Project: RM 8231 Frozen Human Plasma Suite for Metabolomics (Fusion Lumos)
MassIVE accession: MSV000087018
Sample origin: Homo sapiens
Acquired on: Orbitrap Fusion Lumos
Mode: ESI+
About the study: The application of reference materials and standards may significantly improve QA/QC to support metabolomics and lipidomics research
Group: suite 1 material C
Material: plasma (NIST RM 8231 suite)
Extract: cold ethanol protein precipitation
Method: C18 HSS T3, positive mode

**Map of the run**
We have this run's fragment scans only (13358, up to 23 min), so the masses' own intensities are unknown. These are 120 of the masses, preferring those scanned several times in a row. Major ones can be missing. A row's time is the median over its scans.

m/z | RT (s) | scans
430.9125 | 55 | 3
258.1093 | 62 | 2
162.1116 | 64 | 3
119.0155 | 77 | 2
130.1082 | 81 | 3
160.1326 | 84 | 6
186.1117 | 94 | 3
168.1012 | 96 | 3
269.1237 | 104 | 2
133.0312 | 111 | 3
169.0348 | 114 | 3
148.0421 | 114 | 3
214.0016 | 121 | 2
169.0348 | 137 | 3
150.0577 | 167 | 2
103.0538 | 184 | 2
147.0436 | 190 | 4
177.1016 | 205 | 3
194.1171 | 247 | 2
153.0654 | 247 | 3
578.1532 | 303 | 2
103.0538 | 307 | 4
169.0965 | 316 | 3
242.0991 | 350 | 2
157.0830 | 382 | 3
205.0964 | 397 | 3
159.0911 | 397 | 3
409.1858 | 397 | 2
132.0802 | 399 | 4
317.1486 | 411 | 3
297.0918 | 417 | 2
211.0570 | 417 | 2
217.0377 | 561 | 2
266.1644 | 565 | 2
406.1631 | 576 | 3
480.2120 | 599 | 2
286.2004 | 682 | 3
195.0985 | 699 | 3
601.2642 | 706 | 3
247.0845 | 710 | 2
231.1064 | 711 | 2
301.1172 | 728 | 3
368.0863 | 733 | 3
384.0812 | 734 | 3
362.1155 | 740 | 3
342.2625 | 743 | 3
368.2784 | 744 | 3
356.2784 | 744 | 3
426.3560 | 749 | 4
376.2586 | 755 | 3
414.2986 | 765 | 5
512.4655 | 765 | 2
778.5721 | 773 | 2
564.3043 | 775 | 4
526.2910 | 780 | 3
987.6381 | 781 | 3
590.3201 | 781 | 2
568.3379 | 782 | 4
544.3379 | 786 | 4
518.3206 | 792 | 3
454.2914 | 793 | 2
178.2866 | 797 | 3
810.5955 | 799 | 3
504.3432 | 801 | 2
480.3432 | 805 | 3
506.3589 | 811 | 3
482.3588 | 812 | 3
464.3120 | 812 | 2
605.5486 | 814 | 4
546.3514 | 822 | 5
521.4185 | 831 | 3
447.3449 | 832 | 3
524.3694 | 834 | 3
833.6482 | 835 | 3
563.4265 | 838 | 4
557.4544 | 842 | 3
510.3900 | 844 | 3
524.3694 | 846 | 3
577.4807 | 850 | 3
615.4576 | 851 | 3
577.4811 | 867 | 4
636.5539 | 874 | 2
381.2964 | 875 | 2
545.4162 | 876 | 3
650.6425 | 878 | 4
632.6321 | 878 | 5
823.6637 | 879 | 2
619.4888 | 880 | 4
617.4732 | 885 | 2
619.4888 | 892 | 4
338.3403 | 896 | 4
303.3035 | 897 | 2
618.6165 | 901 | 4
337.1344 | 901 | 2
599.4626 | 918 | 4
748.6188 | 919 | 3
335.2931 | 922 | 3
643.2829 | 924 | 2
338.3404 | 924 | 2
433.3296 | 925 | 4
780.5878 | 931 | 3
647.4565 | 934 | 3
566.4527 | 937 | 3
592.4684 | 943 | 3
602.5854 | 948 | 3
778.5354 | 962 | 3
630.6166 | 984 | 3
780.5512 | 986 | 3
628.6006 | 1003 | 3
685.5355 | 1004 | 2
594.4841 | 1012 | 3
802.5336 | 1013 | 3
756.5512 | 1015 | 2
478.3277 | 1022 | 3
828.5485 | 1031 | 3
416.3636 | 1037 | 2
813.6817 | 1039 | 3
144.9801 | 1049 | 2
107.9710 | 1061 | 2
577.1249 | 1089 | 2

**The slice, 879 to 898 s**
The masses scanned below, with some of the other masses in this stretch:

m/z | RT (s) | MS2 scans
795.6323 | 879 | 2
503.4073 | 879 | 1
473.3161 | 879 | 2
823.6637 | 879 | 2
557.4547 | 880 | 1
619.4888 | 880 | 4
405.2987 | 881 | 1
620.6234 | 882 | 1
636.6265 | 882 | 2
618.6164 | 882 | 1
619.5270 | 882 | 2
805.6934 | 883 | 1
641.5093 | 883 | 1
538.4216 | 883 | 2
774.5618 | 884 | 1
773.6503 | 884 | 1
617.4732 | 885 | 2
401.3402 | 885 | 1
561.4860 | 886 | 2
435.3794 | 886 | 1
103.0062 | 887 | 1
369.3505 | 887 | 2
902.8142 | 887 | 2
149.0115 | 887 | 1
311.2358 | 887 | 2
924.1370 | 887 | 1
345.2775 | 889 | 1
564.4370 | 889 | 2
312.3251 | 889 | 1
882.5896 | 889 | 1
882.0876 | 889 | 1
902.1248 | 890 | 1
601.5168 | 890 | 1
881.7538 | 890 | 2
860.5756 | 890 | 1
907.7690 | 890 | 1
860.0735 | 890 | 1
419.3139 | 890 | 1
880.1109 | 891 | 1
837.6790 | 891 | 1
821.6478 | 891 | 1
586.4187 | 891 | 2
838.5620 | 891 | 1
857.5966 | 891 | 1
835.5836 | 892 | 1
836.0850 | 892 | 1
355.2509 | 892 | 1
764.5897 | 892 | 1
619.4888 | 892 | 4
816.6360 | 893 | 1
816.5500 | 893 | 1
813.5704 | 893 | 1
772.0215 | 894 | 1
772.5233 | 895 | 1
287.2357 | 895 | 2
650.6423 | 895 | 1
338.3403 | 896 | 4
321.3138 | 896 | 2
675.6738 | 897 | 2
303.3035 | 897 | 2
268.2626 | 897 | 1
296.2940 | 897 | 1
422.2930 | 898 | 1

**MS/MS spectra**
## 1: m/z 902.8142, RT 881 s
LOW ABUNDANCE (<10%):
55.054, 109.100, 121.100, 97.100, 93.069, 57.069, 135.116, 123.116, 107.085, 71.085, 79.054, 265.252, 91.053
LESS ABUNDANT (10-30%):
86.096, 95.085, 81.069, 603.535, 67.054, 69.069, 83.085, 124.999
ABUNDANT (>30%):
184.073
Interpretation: Low-mass fragments fit 135.116 C10H15+, 121.100 C9H13+, 109.100 C8H13+, 97.100 C7H13+, 95.085 C7H11+, 93.069 C7H9+, 86.096 C5H12N+, 83.085 C6H11+, 81.069 C6H9+, 69.069 C5H9+, 67.054 C5H7+, 57.069 C4H9+, 55.054 C4H7+.

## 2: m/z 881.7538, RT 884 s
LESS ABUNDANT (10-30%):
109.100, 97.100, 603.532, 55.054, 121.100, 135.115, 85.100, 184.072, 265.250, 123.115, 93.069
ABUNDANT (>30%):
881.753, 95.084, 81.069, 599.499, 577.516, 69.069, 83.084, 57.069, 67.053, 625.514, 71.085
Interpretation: Low-mass fragments fit 123.115 C9H15+, 85.100 C6H13+, 71.085 C5H11+, 69.069 C5H9+, 67.053 C5H7+, 57.069 C4H9+, 55.054 C4H7+.

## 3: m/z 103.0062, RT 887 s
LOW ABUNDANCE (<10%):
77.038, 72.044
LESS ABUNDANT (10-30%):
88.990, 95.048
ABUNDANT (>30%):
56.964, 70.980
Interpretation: Probably not a sample metabolite as such: calcium adduct ion, CaC2H7O2+.

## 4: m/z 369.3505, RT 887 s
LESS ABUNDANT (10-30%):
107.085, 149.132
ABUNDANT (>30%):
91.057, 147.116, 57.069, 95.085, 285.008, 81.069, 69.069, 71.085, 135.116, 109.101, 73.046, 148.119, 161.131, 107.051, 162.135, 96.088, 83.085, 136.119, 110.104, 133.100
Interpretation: Composition C27H45+; not identified further. This scan alone may not settle the call.
Annotated peaks: 161.131: C12H17+; 149.132: C11H17+; 147.116: C11H15+; 135.116: C10H15+; 133.100: C10H13+; 109.101: C8H13+; 107.085: C8H11+; 95.085: C7H11+; 83.085: C6H11+; 81.069: C6H9+; 71.085: C5H11+; 69.069: C5H9+; 57.069: C4H9+

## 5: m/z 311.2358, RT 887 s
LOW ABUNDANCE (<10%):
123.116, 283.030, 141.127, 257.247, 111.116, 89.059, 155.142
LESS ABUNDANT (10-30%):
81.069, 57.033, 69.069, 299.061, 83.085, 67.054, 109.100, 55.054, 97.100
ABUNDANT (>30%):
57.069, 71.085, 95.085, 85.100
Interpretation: Ion formula probably C22H31O+.
Annotated peaks: 123.116: C9H15+; 109.100: C8H13+; 97.100: C7H13+; 95.085: C7H11+; 85.100: C6H13+; 83.085: C6H11+; 81.069: C6H9+; 71.085: C5H11+; 69.069: C5H9+; 67.054: C5H7+; 57.069: C4H9+; 57.033: C3H5O+; 55.054: C4H7+

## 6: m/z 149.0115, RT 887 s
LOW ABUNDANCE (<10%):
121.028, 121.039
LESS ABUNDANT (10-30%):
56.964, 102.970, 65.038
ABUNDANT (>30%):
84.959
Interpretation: Probably not a sample metabolite as such: calcium adduct ion, CaC3H9O4+. This scan alone may not settle the call.

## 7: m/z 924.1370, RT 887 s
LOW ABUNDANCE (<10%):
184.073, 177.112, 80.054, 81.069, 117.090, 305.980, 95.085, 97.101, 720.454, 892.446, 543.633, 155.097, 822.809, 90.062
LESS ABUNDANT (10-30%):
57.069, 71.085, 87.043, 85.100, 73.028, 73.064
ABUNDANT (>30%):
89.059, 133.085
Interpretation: Low-mass fragments fit 133.085 C6H13O3+, 117.090 C6H13O2+, 97.101 C7H13+, 95.085 C7H11+, 89.059 C4H9O2+, 87.043 C4H7O2+, 85.100 C6H13+, 81.069 C6H9+, 73.064 C4H9O+, 73.028 C3H5O2+, 71.085 C5H11+, 57.069 C4H9+.

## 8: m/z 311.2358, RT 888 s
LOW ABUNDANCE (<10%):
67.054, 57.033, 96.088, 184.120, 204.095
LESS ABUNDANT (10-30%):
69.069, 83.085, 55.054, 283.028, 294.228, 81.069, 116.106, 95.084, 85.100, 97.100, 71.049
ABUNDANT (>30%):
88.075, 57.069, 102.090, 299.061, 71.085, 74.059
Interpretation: Ion formula probably C22H31O+. This scan alone may not settle the call. Some main peaks are unassigned, so the spectrum may be mixed.

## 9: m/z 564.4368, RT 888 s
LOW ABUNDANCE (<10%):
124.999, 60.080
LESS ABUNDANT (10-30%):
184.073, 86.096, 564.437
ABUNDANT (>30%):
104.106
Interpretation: Ion C30H63NO6P+, likely [M+H]+ of C30H62NO6P; structure open. Class: Glycerophospholipids.
Annotated peaks: 564.437: C30H63NO6P+ precursor; 184.073: C5H15NO4P+; 124.999: C2H6O4P+; 104.106: C5H14NO+; 86.096: C5H12N+; 60.080: C3H10N+

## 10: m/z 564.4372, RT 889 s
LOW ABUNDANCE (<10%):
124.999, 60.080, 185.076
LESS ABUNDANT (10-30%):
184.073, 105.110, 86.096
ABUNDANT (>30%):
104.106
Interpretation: Ion C30H63NO6P+, likely [M+H]+ of C30H62NO6P; structure open. Class: Glycerophospholipids.
Annotated peaks: 184.073: C5H15NO4P+; 124.999: C2H6O4P+; 104.106: C5H14NO+; 86.096: C5H12N+; 60.080: C3H10N+

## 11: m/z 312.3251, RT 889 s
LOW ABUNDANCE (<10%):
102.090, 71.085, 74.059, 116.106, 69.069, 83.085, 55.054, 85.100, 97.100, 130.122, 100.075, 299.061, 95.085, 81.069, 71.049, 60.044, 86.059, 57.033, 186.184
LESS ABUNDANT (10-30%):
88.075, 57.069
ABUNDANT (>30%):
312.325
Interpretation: Tentatively Icosanamide, CCCCCCCCCCCCCCCCCCCC(N)=O or a related isomer (C20H41NO, [M+H]+). Class: Fatty Acyls.
Structure candidates for C20H41NO [M+H]+, most likely first: 35% Icosanamide, CCCCCCCCCCCCCCCCCCCC(N)=O; 65% something else
Annotated peaks: 312.325: C20H42NO+ precursor; 130.122: C7H16NO+; 116.106: C6H14NO+; 102.090: C5H12NO+; 100.075: C5H10NO+; 97.100: C7H13+; 95.085: C7H11+; 88.075: C4H10NO+; 86.059: C4H8NO+; 85.100: C6H13+; 83.085: C6H11+; 81.069: C6H9+; 74.059: C3H8NO+; 71.085: C5H11+; 71.049: C4H7O+; 69.069: C5H9+; 60.044: C2H6NO+; 57.069: C4H9+; 57.033: C3H5O+; 55.054: C4H7+

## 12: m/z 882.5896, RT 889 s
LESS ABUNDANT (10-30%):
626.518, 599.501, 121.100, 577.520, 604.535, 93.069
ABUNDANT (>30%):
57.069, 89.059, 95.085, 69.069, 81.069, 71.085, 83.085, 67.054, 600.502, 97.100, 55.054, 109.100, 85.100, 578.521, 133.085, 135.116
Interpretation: Low-mass fragments fit 135.116 C10H15+, 133.085 C6H13O3+, 121.100 C9H13+, 109.100 C8H13+, 97.100 C7H13+, 95.085 C7H11+, 93.069 C7H9+, 89.059 C4H9O2+, 85.100 C6H13+, 83.085 C6H11+, 81.069 C6H9+, 71.085 C5H11+, 69.069 C5H9+, 67.054 C5H7+, 57.069 C4H9+, 55.054 C4H7+.

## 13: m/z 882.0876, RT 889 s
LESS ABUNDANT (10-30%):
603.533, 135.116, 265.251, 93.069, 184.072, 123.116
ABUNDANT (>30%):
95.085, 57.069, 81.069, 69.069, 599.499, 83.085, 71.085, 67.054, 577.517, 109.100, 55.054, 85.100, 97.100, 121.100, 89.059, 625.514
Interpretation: Low-mass fragments fit 135.116 C10H15+, 123.116 C9H15+, 121.100 C9H13+, 109.100 C8H13+, 97.100 C7H13+, 95.085 C7H11+, 93.069 C7H9+, 89.059 C4H9O2+, 85.100 C6H13+, 83.085 C6H11+, 81.069 C6H9+, 71.085 C5H11+, 69.069 C5H9+, 67.054 C5H7+, 57.069 C4H9+, 55.054 C4H7+.

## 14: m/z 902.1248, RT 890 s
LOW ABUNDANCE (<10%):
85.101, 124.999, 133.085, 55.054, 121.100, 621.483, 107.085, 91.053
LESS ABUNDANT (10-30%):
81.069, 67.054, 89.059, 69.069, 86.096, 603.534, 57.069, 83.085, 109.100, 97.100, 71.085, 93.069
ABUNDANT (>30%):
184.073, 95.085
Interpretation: Low-mass fragments fit 133.085 C6H13O3+, 121.100 C9H13+, 109.100 C8H13+, 107.085 C8H11+, 97.100 C7H13+, 95.085 C7H11+, 93.069 C7H9+, 91.053 C7H7+, 89.059 C4H9O2+, 86.096 C5H12N+, 85.101 C6H13+, 83.085 C6H11+, 81.069 C6H9+, 71.085 C5H11+, 69.069 C5H9+, 67.054 C5H7+, 57.069 C4H9+, 55.054 C4H7+.

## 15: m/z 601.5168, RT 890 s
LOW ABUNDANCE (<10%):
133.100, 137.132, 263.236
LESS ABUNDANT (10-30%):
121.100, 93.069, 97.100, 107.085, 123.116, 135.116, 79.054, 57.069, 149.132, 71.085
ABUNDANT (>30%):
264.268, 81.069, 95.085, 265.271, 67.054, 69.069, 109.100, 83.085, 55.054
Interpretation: Low-mass fragments fit 149.132 C11H17+, 137.132 C10H17+, 135.116 C10H15+, 133.100 C10H13+, 123.116 C9H15+, 121.100 C9H13+, 109.100 C8H13+, 107.085 C8H11+, 97.100 C7H13+, 95.085 C7H11+, 93.069 C7H9+, 83.085 C6H11+, 81.069 C6H9+, 79.054 C6H7+, 71.085 C5H11+, 69.069 C5H9+, 67.054 C5H7+, 57.069 C4H9+, 55.054 C4H7+.

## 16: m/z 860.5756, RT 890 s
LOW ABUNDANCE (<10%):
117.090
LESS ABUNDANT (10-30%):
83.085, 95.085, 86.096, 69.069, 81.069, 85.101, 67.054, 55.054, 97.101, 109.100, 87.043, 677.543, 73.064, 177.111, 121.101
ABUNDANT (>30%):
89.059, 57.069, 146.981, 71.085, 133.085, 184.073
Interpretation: Ion formula probably C47H84NNaO9P+. This ion alone may not settle the call.
Annotated peaks: 146.981: C2H5NaO4P+; 121.101: C9H13+; 117.090: C6H13O2+; 109.100: C8H13+; 97.101: C7H13+; 95.085: C7H11+; 87.043: C4H7O2+; 86.096: C5H12N+; 85.101: C6H13+; 83.085: C6H11+; 81.069: C6H9+; 73.064: C4H9O+; 71.085: C5H11+; 69.069: C5H9+; 67.054: C5H7+; 57.069: C4H9+; 55.054: C4H7+

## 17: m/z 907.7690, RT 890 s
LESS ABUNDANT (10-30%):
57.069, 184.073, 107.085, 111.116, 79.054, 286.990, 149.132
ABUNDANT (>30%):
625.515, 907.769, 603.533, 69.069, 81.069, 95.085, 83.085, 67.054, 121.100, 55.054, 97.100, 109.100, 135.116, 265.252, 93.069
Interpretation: Ion formula probably C57H104NaO6+.
Annotated peaks: 907.769: C57H104NaO6+ precursor; 265.252: C18H33O+; 149.132: C11H17+; 135.116: C10H15+; 121.100: C9H13+; 111.116: C8H15+; 109.100: C8H13+; 107.085: C8H11+; 97.100: C7H13+; 95.085: C7H11+; 93.069: C7H9+; 83.085: C6H11+; 81.069: C6H9+; 79.054: C6H7+; 69.069: C5H9+; 67.054: C5H7+; 57.069: C4H9+; 55.054: C4H7+

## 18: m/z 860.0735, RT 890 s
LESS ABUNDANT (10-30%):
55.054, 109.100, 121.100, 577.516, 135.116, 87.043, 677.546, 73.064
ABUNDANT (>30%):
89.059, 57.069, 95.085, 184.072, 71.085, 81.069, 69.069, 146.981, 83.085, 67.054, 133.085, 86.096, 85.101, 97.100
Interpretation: Low-mass fragments fit 135.116 C10H15+, 133.085 C6H13O3+, 121.100 C9H13+, 109.100 C8H13+, 97.100 C7H13+, 95.085 C7H11+, 89.059 C4H9O2+, 87.043 C4H7O2+, 86.096 C5H12N+, 85.101 C6H13+, 83.085 C6H11+, 81.069 C6H9+, 73.064 C4H9O+, 71.085 C5H11+, 69.069 C5H9+, 67.054 C5H7+, 57.069 C4H9+, 55.054 C4H7+.

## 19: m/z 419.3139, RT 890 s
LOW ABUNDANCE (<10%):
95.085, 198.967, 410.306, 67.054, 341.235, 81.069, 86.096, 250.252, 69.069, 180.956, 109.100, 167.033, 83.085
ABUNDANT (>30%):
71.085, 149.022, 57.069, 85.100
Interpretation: Formula candidates: C26H43O4+, score 0.78. If C26H43O4+: assigned product ions: 149.022 C8H5O3+, 95.085 C7H11+, 85.100 C6H13+, 81.069 C6H9+, 71.085 C5H11+, 69.069 C5H9+, 67.054 C5H7+, 57.069 C4H9+. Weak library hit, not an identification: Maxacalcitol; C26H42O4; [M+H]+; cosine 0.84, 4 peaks.

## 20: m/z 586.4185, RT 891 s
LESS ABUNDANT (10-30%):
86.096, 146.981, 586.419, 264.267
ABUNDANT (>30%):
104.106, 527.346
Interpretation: Elutes with scan 9, and together they fit one molecule, C30H62NO6P, as [M+H]+ there and [M+Na]+ here. Likely the lipid LPC O-22:1 (C30H62NO6P, [M+Na]+).
Annotated peaks: 586.419: C30H62NNaO6P+ precursor; 264.267: C18H34N+; 146.981: C2H5NaO4P+; 104.106: C5H14NO+; 86.096: C5H12N+

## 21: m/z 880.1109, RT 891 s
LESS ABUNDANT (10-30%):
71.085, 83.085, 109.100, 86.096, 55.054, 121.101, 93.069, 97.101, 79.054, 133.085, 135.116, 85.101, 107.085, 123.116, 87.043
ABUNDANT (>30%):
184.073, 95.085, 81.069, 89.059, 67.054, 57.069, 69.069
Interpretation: Low-mass fragments fit 135.116 C10H15+, 133.085 C6H13O3+, 123.116 C9H15+, 121.101 C9H13+, 109.100 C8H13+, 107.085 C8H11+, 97.101 C7H13+, 95.085 C7H11+, 93.069 C7H9+, 89.059 C4H9O2+, 87.043 C4H7O2+, 86.096 C5H12N+, 85.101 C6H13+, 83.085 C6H11+, 81.069 C6H9+, 79.054 C6H7+, 71.085 C5H11+, 69.069 C5H9+, 67.054 C5H7+, 57.069 C4H9+, 55.054 C4H7+.

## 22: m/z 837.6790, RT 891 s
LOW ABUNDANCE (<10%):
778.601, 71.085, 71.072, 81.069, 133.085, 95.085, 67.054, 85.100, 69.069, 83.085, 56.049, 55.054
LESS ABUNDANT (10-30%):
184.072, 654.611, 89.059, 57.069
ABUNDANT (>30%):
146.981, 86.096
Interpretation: Tentatively the lipid SM 42:1;O2 (C47H95N2O6P, [M+Na]+). This ion alone may not settle the call.
Annotated peaks: 778.601: C44H86NNaO6P+ loss of C3H9N; 654.611: C42H81NNaO2+; 146.981: C2H5NaO4P+; 95.085: C7H11+; 86.096: C5H12N+; 85.100: C6H13+; 81.069: C6H9+; 71.085: C5H11+; 69.069: C5H9+; 67.054: C5H7+; 57.069: C4H9+

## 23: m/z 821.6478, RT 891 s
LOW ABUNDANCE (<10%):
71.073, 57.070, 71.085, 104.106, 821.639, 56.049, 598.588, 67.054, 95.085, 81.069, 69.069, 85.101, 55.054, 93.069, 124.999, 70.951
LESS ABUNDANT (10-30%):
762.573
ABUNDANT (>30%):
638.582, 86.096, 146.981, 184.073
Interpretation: Ion C46H91N2NaO6P+, likely [M+Na]+ of C46H91N2O6P; structure open. Class: Sphingolipids.
Annotated peaks: 821.639: C46H91N2NaO6P+ precursor; 762.573: C43H82NNaO6P+ loss of C3H9N; 598.588: C41H76NO+; 146.981: C2H5NaO4P+; 104.106: C5H14NO+; 95.085: C7H11+; 86.096: C5H12N+; 71.085: C5H11+; 67.054: C5H7+; 57.070: C4H9+; 56.049: C3H6N+

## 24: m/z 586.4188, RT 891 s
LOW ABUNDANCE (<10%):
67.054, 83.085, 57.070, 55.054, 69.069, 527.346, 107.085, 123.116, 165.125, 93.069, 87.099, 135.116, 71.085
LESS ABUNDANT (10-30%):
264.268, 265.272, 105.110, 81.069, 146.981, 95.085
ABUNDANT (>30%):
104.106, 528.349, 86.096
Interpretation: Appears at about the same time as scan 9, and together they fit one molecule, C30H62NO6P, as [M+H]+ there and [M+Na]+ here. Likely the lipid LPC O-22:1 (C30H62NO6P, [M+Na]+).
Annotated peaks: 165.125: C9H18NaO+; 146.981: C2H5NaO4P+; 135.116: C10H15+; 123.116: C9H15+; 107.085: C8H11+; 104.106: C5H14NO+; 95.085: C7H11+; 93.069: C7H9+; 86.096: C5H12N+; 83.085: C6H11+; 81.069: C6H9+; 71.085: C5H11+; 69.069: C5H9+; 67.054: C5H7+; 57.070: C4H9+; 55.054: C4H7+

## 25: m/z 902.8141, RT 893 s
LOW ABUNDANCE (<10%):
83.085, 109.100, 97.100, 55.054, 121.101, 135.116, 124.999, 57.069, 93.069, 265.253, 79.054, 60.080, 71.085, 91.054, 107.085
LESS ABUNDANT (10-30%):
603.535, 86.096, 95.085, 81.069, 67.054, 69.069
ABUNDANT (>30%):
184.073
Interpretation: Low-mass fragments fit 135.116 C10H15+, 121.101 C9H13+, 109.100 C8H13+, 97.100 C7H13+, 95.085 C7H11+, 93.069 C7H9+, 86.096 C5H12N+, 83.085 C6H11+, 81.069 C6H9+, 69.069 C5H9+, 67.054 C5H7+, 57.069 C4H9+, 55.054 C4H7+.

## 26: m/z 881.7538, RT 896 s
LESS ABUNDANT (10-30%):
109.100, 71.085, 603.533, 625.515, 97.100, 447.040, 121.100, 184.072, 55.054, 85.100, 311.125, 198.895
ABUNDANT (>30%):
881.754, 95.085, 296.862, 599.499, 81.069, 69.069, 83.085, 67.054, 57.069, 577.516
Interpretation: Low-mass fragments fit 121.100 C9H13+, 109.100 C8H13+, 97.100 C7H13+, 95.085 C7H11+, 85.100 C6H13+, 83.085 C6H11+, 81.069 C6H9+, 71.085 C5H11+, 69.069 C5H9+, 67.054 C5H7+, 57.069 C4H9+, 55.054 C4H7+.

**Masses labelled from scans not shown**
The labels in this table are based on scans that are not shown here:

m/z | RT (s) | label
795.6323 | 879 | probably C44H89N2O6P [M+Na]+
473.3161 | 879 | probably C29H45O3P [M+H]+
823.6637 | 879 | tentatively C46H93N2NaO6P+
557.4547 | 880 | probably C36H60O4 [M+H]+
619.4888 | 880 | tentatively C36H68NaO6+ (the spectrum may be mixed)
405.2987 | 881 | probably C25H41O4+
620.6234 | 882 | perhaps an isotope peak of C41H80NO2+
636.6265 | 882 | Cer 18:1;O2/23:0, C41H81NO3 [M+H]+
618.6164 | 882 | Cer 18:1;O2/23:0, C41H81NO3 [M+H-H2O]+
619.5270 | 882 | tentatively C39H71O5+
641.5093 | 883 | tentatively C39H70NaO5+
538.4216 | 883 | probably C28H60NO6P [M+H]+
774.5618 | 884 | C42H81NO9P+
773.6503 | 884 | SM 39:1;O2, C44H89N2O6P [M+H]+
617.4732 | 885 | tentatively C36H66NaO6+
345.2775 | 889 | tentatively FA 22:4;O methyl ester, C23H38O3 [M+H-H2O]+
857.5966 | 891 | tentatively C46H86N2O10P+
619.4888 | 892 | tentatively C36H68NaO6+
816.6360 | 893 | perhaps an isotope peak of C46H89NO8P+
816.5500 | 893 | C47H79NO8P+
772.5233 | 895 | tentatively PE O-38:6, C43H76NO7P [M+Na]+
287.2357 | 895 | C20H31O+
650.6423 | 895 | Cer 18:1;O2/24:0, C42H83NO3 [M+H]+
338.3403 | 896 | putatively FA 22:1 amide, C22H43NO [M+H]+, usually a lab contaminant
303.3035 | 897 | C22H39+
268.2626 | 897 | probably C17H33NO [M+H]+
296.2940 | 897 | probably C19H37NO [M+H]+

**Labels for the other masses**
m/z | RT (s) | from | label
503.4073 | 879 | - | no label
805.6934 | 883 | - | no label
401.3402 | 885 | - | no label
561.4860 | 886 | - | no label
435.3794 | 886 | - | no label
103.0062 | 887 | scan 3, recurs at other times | probably a calcium adduct ion (perhaps background, or a peak's tail)
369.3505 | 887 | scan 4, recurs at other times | probably C27H45+ (perhaps background, or a peak's tail)
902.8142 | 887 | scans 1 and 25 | no label
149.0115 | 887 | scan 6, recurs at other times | probably a calcium adduct ion (perhaps background, or a peak's tail)
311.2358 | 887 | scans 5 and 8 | tentatively C22H31O+
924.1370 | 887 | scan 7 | no label
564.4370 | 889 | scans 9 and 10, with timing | probably [M+H]+ of the molecule that gives 586.4187 (likely LPC O-22:1)
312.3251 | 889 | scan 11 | tentatively Icosanamide or an isomer, C20H41NO [M+H]+
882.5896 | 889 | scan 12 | no label
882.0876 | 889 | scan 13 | no label
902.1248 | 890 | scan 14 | no label
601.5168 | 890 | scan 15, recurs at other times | no label (perhaps background, or a peak's tail)
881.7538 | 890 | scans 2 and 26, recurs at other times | no label (perhaps background, or a peak's tail)
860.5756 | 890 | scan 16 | tentatively C47H84NNaO9P+
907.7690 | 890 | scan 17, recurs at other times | tentatively C57H104NaO6+ (perhaps background, or a peak's tail)
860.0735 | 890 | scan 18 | no label
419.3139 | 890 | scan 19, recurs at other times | no label (perhaps background, or a peak's tail)
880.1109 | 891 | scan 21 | no label
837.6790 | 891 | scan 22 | tentatively SM 42:1;O2, C47H95N2O6P [M+Na]+
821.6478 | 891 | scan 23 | probably C46H91N2O6P [M+Na]+
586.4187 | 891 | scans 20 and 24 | likely LPC O-22:1, C30H62NO6P [M+Na]+
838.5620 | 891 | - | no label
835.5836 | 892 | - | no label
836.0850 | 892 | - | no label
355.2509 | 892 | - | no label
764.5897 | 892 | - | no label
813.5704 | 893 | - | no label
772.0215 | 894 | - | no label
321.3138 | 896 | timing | probably [M+H-NH3]+ of the molecule that gives 338.3403 (putatively FA 22:1 amide), usually a lab contaminant
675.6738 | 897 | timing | probably [2M+H]+ of the molecule that gives 338.3403 (putatively FA 22:1 amide), usually a lab contaminant
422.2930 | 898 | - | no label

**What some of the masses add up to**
- At 891 s, 2 masses probably come from one molecule, likely LPC O-22:1 (C30H62NO6P): 586.4187 [M+Na]+ and 564.4370 [M+H]+.
- At 896 s, 3 masses probably come from one molecule, putatively FA 22:1 amide (C22H43NO), usually a lab contaminant: 338.3403 [M+H]+, 675.6738 [2M+H]+ and 321.3138 [M+H-NH3]+.